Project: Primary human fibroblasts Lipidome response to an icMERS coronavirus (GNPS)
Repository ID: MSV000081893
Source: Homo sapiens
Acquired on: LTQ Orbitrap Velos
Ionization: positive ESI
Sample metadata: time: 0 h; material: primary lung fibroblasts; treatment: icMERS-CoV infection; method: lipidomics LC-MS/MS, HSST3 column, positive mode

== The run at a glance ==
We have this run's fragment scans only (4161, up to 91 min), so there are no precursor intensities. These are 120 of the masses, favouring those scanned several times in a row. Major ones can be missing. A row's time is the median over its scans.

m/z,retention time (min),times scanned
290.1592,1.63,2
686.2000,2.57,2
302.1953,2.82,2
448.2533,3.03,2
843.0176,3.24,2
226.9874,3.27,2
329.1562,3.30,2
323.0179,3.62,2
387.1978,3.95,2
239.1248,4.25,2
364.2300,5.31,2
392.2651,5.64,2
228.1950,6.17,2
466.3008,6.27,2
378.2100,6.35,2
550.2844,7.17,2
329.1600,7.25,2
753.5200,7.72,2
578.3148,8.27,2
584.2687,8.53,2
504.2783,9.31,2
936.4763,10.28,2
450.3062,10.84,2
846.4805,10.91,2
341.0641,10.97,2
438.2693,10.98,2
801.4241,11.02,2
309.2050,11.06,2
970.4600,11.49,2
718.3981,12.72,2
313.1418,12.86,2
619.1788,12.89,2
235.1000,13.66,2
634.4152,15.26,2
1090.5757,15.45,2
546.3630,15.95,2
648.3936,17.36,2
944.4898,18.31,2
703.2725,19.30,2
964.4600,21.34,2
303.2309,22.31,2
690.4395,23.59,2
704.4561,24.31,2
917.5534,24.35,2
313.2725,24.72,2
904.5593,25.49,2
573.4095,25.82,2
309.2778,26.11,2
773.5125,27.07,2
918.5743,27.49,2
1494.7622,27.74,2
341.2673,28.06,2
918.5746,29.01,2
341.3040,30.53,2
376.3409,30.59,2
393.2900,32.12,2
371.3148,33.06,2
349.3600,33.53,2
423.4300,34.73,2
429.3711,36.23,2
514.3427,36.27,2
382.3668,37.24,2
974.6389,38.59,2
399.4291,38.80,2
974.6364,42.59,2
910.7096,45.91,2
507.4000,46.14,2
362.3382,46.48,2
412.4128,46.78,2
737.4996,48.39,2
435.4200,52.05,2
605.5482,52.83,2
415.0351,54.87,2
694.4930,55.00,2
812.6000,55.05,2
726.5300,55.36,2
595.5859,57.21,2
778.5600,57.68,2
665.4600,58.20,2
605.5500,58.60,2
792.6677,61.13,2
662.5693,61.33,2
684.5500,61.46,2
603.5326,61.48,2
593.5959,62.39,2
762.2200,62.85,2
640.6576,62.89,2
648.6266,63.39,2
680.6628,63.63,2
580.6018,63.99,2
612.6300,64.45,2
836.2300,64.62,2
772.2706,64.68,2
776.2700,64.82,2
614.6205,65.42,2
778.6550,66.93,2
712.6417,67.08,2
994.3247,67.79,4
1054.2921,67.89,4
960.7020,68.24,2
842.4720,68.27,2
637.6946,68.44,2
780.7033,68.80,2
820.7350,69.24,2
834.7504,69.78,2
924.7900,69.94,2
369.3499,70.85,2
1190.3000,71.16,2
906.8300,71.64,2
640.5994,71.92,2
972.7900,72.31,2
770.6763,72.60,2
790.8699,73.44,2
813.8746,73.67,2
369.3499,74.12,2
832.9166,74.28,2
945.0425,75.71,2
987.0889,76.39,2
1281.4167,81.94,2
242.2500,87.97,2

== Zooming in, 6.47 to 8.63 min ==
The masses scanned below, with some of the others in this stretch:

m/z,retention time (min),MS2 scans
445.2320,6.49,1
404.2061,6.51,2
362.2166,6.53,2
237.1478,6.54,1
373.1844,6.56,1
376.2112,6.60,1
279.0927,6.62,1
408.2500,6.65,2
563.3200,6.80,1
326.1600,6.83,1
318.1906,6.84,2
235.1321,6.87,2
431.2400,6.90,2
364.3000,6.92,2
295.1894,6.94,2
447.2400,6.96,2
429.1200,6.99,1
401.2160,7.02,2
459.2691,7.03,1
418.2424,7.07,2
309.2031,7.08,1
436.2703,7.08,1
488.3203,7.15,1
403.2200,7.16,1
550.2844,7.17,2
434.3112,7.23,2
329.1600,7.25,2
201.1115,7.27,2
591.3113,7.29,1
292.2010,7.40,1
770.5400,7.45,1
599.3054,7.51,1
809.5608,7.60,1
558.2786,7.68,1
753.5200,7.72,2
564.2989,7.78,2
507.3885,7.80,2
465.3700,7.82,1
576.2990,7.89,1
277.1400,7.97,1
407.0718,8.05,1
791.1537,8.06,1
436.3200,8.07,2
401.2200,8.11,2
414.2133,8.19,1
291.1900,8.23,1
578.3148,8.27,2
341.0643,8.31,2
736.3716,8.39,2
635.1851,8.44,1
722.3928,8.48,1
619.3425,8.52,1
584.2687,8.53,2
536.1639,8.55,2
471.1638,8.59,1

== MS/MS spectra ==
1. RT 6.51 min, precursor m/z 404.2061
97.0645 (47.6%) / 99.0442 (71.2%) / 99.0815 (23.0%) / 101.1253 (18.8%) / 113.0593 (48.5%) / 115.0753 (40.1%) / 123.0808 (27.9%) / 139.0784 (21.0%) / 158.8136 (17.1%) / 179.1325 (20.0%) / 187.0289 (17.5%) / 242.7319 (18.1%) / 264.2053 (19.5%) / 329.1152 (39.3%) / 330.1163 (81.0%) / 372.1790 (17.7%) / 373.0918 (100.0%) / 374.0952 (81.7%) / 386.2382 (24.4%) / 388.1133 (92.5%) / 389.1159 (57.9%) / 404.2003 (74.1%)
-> Tentative composition C22H30NO6+. This scan alone may not settle the call.

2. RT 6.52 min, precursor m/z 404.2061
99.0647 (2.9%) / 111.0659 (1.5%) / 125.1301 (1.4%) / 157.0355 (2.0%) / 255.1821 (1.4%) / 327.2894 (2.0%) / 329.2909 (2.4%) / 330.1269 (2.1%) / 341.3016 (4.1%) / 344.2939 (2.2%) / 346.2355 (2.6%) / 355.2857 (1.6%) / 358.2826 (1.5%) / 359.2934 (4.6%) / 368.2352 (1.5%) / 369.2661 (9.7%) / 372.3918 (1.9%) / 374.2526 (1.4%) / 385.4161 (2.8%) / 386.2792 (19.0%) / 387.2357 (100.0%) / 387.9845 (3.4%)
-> Tentative composition C22H30NO6+. This scan alone may not settle the call. Some main peaks are unassigned, so the spectrum may be mixed.

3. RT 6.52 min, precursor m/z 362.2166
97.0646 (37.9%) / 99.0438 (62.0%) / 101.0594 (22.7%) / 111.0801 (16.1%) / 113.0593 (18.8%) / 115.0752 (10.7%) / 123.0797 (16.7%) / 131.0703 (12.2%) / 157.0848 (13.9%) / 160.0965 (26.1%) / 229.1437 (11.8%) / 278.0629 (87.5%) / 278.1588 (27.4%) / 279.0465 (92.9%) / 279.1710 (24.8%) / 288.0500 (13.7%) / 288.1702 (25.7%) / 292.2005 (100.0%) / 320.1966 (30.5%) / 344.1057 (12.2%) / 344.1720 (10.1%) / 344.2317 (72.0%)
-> Tentative composition C17H32NO7+. This scan alone may not settle the call.

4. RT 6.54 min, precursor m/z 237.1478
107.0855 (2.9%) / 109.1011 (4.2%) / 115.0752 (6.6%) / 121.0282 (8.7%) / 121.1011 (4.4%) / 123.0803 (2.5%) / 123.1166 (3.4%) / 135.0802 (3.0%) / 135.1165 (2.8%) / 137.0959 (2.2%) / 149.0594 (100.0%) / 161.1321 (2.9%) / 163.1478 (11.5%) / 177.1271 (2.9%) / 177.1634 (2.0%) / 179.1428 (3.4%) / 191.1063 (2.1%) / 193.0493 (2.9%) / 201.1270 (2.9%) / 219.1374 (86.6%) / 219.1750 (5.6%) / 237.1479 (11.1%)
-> Ion formula C14H21O3+; adduct and structure open. Class: Organooxygen compounds.
Peaks:
m/z 109.1011 C8H13+
m/z 115.0752 C6H11O2+
m/z 121.0282 C7H5O2+
m/z 121.1011 C9H13+
m/z 149.0594 C9H9O2+ loss of C5H12O
m/z 163.1478 C12H19+ loss of C2H2O3
m/z 219.1374 C14H19O2+ loss of H2O
m/z 237.1479 C14H21O3+ precursor

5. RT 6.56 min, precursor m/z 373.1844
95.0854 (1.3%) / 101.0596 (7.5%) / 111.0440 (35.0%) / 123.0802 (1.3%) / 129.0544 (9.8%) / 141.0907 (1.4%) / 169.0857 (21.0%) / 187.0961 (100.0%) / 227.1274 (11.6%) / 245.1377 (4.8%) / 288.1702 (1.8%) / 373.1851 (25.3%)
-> Ion formula C18H29O8+; adduct and structure open.
Peaks:
m/z 101.0596 C5H9O2+
m/z 111.0440 C6H7O2+
m/z 129.0544 C6H9O3+
m/z 169.0857 C9H13O3+
m/z 187.0961 C9H15O4+
m/z 227.1274 C12H19O4+
m/z 245.1377 C12H21O5+
m/z 373.1851 C18H29O8+ precursor

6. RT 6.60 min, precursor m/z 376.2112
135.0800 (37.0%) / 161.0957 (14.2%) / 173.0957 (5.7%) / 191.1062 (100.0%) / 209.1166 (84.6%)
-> Level 2: Bisphenol A (2,3-dihydroxypropyl) glycidyl ether | C21H26O5 | [M+NH4]+ | CC(C)(c1ccc(OCC(O)CO)cc1)c1ccc(OCC2CO2)cc1.
Peaks:
m/z 135.0800 C9H11O+
m/z 161.0957 C11H13O+
m/z 173.0957 C12H13O+
m/z 191.1062 C12H15O2+ from *C(C)(C)c1ccc(OCC2CO2)cc1
m/z 209.1166 C12H17O3+ from *C(C)(C)c1ccc(OCC(O)CO)cc1

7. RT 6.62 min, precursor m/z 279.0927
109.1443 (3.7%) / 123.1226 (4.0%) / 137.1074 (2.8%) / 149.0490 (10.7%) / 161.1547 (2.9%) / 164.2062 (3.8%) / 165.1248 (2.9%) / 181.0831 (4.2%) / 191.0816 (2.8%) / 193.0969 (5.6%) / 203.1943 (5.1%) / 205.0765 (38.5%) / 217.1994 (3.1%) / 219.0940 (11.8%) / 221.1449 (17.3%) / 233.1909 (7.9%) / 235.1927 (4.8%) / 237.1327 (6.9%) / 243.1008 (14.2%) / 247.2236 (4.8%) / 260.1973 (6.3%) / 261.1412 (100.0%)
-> Tentative composition C18H16OP+. This scan alone may not settle the call. Some main peaks are unassigned, so the spectrum may be mixed.

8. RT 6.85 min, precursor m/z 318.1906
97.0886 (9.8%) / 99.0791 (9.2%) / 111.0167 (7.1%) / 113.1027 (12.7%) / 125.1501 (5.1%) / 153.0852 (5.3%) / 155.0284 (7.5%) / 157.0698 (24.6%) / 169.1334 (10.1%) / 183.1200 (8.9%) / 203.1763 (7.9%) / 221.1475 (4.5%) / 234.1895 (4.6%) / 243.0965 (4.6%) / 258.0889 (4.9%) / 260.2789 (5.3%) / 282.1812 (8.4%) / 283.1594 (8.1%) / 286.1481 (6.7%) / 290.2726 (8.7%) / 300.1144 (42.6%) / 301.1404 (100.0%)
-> Ion formula C15H28NO6+; adduct and structure open. This scan alone may not settle the call. Some main peaks are unassigned, so the spectrum may be mixed.

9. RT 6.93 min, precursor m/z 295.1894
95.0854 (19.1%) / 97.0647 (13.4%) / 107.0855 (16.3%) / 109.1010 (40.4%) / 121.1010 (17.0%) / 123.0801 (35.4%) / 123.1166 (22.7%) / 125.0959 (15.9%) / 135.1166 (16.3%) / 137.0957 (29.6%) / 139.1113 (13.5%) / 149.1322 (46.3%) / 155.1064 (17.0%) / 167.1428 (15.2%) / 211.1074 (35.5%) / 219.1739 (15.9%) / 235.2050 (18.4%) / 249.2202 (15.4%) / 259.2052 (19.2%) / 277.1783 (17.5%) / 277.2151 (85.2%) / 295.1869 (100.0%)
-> Mass differences fit H2O to 277.1783, C6H10O4 to 149.1322. Small ions: 167.1428 C11H19O+, 155.1064 C9H15O2+, 149.1322 C11H17+, 135.1166 C10H15+, 125.0959 C8H13O+, 123.1166 C9H15+, 121.1010 C9H13+, 109.1010 C8H13+, 107.0855 C8H11+, 97.0647 C6H9O+, 95.0854 C7H11+. Formula: undetermined. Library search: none.

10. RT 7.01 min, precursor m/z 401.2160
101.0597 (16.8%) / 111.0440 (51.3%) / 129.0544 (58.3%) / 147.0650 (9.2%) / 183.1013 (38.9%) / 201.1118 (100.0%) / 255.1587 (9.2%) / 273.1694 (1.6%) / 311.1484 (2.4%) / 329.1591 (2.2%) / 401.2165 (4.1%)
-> Ion formula C20H33O8+; adduct and structure open. Class: Carboxylic acids and derivatives.
Peaks:
m/z 101.0597 C5H9O2+
m/z 111.0440 C6H7O2+
m/z 129.0544 C6H9O3+
m/z 147.0650 C6H11O4+
m/z 183.1013 C10H15O3+
m/z 201.1118 C10H17O4+
m/z 255.1587 C14H23O4+
m/z 401.2165 C20H33O8+ precursor

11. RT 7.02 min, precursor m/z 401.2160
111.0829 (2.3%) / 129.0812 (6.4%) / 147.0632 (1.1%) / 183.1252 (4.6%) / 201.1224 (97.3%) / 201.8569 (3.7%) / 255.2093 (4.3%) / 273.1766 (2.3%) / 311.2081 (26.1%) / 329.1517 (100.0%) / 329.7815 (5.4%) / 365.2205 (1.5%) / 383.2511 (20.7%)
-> Ion formula C20H33O8+; adduct and structure open. This scan alone may not settle the call. Some main peaks are unassigned, so the spectrum may be mixed.

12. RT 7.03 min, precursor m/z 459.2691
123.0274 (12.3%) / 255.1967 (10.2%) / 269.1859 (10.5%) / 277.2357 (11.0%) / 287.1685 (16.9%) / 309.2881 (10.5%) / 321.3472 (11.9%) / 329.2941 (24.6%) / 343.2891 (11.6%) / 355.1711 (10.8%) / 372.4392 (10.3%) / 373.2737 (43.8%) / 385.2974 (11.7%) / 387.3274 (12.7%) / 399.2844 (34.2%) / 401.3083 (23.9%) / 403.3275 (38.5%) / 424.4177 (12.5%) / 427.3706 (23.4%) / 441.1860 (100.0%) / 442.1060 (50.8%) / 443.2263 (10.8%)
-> Tentative composition C25H40NaO6+. Some main peaks are unassigned, so the spectrum may be mixed.

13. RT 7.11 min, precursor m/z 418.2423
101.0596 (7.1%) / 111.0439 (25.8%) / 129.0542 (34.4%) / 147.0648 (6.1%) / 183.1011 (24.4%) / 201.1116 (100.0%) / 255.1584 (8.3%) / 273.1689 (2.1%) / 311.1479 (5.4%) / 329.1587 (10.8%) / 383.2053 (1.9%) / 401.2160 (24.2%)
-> Level 3: C20H32O8 | [M+NH4]+ | (AA-BD)2 cylic or isomer | O=C1CCCCC(=O)OCCCCOC(=O)CCCCC(=O)OCCCCO1.
Peaks:
m/z 101.0596 C5H9O2+
m/z 111.0439 C6H7O2+
m/z 129.0542 C6H9O3+
m/z 147.0648 C6H11O4+
m/z 183.1011 C10H15O3+
m/z 201.1116 C10H17O4+
m/z 255.1584 C14H23O4+
m/z 401.2160 C20H33O8+ loss of NH3

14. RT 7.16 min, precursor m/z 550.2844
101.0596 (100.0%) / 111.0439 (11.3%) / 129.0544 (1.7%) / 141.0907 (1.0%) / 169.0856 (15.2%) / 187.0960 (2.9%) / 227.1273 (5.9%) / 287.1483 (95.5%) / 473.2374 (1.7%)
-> C25H44NO12+; most likely C25H40O12 as [M+NH4]+. No structure assigned. Class: Carboxylic acids and derivatives.
Peaks:
m/z 101.0596 C5H9O2+
m/z 111.0439 C6H7O2+
m/z 169.0856 C9H13O3+
m/z 227.1273 C12H19O4+
m/z 287.1483 C14H23O6+

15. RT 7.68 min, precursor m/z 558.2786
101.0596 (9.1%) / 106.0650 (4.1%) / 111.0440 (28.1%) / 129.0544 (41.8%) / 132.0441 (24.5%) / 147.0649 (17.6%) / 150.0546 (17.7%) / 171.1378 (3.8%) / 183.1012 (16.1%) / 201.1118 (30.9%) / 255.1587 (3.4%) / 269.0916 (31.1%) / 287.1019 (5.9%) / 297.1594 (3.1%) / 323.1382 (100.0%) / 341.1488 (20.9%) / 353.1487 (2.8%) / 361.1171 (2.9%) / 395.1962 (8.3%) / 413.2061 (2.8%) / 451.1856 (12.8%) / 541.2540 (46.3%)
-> C29H40N3O8+; most likely C29H36N2O8 as [M+NH4]+. No structure assigned.
Peaks:
m/z 101.0596 C5H9O2+
m/z 106.0650 C7H8N+
m/z 111.0440 C6H7O2+
m/z 129.0544 C6H9O3+
m/z 132.0441 C8H6NO+
m/z 147.0649 C6H11O4+
m/z 150.0546 C8H8NO2+
m/z 183.1012 C10H15O3+
m/z 201.1118 C10H17O4+
m/z 269.0916 C15H13N2O3+
m/z 287.1019 C15H15N2O4+
m/z 323.1382 C19H19N2O3+
m/z 341.1488 C19H21N2O4+
m/z 395.1962 C23H27N2O4+
m/z 541.2540 C29H37N2O8+ loss of NH3

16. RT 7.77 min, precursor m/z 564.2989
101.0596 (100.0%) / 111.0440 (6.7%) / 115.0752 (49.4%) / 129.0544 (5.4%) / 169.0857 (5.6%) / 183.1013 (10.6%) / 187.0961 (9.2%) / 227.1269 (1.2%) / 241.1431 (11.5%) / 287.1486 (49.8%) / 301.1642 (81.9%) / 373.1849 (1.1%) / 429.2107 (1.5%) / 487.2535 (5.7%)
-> C26H46NO12+; most likely C26H42O12 as [M+NH4]+. No structure assigned. Class: Carboxylic acids and derivatives.
Peaks:
m/z 101.0596 C5H9O2+
m/z 111.0440 C6H7O2+
m/z 115.0752 C6H11O2+
m/z 129.0544 C6H9O3+
m/z 169.0857 C9H13O3+
m/z 183.1013 C10H15O3+
m/z 187.0961 C9H15O4+
m/z 241.1431 C13H21O4+
m/z 287.1486 C14H23O6+
m/z 301.1642 C15H25O6+
m/z 487.2535 C24H39O10+ loss of C2H7NO2

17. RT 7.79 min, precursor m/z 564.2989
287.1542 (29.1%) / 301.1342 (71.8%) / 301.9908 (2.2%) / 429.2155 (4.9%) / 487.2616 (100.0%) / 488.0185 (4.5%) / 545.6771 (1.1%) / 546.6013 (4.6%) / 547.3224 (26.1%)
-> Ion formula C26H46NO12+; adduct and structure open. Class: Carboxylic acids and derivatives. This scan alone may not settle the call.

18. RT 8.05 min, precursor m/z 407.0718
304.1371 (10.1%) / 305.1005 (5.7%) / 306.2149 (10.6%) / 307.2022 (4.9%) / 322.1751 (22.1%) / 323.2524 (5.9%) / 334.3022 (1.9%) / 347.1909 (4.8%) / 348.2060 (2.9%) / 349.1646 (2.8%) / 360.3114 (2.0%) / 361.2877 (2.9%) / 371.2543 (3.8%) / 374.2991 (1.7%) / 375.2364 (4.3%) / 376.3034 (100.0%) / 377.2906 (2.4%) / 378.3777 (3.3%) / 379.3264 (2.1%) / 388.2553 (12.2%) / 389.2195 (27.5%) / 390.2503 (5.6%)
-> Tentative composition C20H16NaO8+. Another ion of the same compound would help confirm this. Some main peaks are unassigned, so the spectrum may be mixed.

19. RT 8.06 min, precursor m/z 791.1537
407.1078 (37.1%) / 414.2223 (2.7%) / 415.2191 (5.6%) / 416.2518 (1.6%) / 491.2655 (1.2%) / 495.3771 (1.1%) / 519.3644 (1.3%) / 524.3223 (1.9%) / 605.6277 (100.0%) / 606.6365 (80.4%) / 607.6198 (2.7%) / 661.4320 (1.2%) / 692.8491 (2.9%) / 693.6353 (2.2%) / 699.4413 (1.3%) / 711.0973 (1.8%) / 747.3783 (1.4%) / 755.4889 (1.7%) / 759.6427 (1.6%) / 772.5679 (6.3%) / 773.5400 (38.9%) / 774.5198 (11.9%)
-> Tentative composition C40H32NaO16+. Another ion of the same compound would help confirm this. Some main peaks are unassigned, so the spectrum may be mixed.

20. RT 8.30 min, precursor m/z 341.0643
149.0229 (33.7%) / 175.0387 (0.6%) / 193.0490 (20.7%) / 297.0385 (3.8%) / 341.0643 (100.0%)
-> Ion formula C18H13O7+; adduct and structure open. Class: Carboxylic acids and derivatives.
Peaks:
m/z 149.0229 C8H5O3+
m/z 193.0490 C10H9O4+
m/z 297.0385 C16H9O6+ loss of C2H4O
m/z 341.0643 C18H13O7+ precursor

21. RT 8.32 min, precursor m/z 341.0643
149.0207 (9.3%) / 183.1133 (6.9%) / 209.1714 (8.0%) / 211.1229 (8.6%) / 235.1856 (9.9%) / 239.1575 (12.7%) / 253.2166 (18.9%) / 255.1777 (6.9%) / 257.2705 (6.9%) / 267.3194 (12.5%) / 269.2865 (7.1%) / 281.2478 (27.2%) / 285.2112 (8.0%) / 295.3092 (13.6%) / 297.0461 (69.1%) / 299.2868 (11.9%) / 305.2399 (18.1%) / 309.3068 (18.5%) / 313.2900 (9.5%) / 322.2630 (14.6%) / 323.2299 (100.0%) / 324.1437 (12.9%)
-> Ion formula C18H13O7+; adduct and structure open. This scan alone may not settle the call. Some main peaks are unassigned, so the spectrum may be mixed.

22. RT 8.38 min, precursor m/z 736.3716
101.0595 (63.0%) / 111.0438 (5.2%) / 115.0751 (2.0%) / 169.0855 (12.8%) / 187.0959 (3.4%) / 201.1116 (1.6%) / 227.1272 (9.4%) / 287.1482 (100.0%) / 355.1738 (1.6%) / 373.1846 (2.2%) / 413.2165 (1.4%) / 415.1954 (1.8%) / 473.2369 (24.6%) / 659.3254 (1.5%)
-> Candidate ion formulas, none certain: C34H58NO16+, score 0.73. Top candidate: [M+NH4]+ of C34H54O16. If C34H58NO16+: fragments: 473.2369 C23H37O10+, 287.1482 C14H23O6+, 227.1272 C12H19O4+, 169.0855 C9H13O3+, 111.0438 C6H7O2+, 101.0595 C5H9O2+. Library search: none.

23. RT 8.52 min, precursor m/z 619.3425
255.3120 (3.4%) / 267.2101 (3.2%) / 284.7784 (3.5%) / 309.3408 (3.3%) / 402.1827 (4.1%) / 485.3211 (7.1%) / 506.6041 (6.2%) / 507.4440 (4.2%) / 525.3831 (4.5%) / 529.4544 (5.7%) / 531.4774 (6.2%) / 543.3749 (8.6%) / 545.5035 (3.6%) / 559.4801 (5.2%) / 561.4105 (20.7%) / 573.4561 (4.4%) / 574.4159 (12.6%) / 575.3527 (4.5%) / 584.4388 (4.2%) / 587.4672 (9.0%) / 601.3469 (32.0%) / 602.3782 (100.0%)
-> Tentative composition C32H52NaO10+. Some main peaks are unassigned, so the spectrum may be mixed.

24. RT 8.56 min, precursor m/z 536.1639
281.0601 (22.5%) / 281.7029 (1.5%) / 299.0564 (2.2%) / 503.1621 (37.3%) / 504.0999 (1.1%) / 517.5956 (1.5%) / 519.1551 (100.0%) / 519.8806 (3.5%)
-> Reads as siloxane background ion. This scan alone may not settle the call.

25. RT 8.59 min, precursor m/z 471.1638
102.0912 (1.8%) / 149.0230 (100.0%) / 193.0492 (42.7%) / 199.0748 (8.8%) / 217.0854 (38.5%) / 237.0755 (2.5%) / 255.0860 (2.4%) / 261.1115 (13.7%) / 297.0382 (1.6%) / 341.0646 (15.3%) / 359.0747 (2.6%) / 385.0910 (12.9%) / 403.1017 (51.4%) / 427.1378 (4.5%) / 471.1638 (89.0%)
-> Tentative composition C25H27O9+.
Peaks:
m/z 149.0230 C8H5O3+
m/z 193.0492 C10H9O4+
m/z 199.0748 C13H11O2+
m/z 217.0854 C13H13O3+
m/z 261.1115 C15H17O4+
m/z 341.0646 C18H13O7+
m/z 385.0910 C20H17O8+ loss of C5H10O
m/z 403.1017 C20H19O9+ loss of C5H8
m/z 427.1378 C23H23O8+ loss of C2H4O
m/z 471.1638 C25H27O9+ precursor
Chance of each structure for C25H26O9 [M+H]+:
O=C1OCCCCCOC(=O)c2ccc(cc2)C(=O)OCCOCCOC(=O)c2ccc1cc2 (in silico): 0.09
CC1(C)COC(=O)c2ccc(cc2)C(=O)OCCOCCOC(=O)c2ccc(cc2)C(=O)OC1 (in silico): 0.03
none of these: 0.88

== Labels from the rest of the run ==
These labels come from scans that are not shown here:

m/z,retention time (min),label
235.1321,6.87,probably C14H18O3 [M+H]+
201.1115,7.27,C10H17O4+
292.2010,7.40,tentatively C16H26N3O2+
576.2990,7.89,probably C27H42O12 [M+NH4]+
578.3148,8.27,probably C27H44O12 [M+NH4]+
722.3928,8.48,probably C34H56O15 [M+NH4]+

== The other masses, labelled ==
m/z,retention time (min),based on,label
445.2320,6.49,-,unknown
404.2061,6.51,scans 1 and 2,tentatively C22H30NO6+
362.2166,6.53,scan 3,tentatively C17H32NO7+
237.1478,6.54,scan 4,C14H21O3+
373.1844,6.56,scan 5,C18H29O8+
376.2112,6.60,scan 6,"putatively Bisphenol A (2,3-dihydroxypropyl) glycidyl ether, C21H26O5 [M+NH4]+, usually a lab contaminant"
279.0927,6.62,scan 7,tentatively C18H16OP+ (the spectrum may be mixed)
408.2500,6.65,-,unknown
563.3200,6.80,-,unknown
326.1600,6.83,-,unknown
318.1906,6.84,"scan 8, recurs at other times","probably C15H28NO6+ (the spectrum may be mixed) (perhaps background, or a peak's tail)"
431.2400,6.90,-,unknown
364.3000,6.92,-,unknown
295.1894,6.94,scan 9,unknown
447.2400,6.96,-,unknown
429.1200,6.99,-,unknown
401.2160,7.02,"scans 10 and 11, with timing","probably [M+H]+ of the molecule that gives 418.2424 (tentatively (AA-BD)2 cylic or an isomer), usually a lab contaminant"
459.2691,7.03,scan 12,tentatively C25H40NaO6+ (the spectrum may be mixed)
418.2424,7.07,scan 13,"tentatively (AA-BD)2 cylic or an isomer, C20H32O8 [M+NH4]+, usually a lab contaminant"
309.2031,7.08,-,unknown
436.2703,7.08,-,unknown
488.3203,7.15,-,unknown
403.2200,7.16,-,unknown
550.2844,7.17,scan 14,probably C25H40O12 [M+NH4]+
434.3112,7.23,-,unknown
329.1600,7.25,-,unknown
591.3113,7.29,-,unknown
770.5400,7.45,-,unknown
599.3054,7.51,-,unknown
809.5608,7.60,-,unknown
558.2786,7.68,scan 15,probably C29H36N2O8 [M+NH4]+
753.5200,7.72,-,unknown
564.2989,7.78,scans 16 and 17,probably C26H42O12 [M+NH4]+
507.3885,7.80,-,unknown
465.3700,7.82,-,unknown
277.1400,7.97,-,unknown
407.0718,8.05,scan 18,tentatively C20H16NaO8+ (the spectrum may be mixed)
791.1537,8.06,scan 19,tentatively C40H32NaO16+ (the spectrum may be mixed)
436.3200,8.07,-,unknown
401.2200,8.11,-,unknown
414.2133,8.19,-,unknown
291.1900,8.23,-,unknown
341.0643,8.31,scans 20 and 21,C18H13O7+
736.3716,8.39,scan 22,unknown
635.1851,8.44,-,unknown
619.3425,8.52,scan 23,tentatively C32H52NaO10+ (the spectrum may be mixed)
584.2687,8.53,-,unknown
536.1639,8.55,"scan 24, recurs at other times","probably a siloxane background ion (perhaps background, or a peak's tail)"
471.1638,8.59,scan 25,tentatively C25H27O9+

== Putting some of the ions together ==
- At 7.07 min, 2 masses probably come from one molecule, tentatively (AA-BD)2 cylic or an isomer (C20H32O8), usually a lab contaminant: 418.2424 [M+NH4]+ and 401.2160 [M+H]+.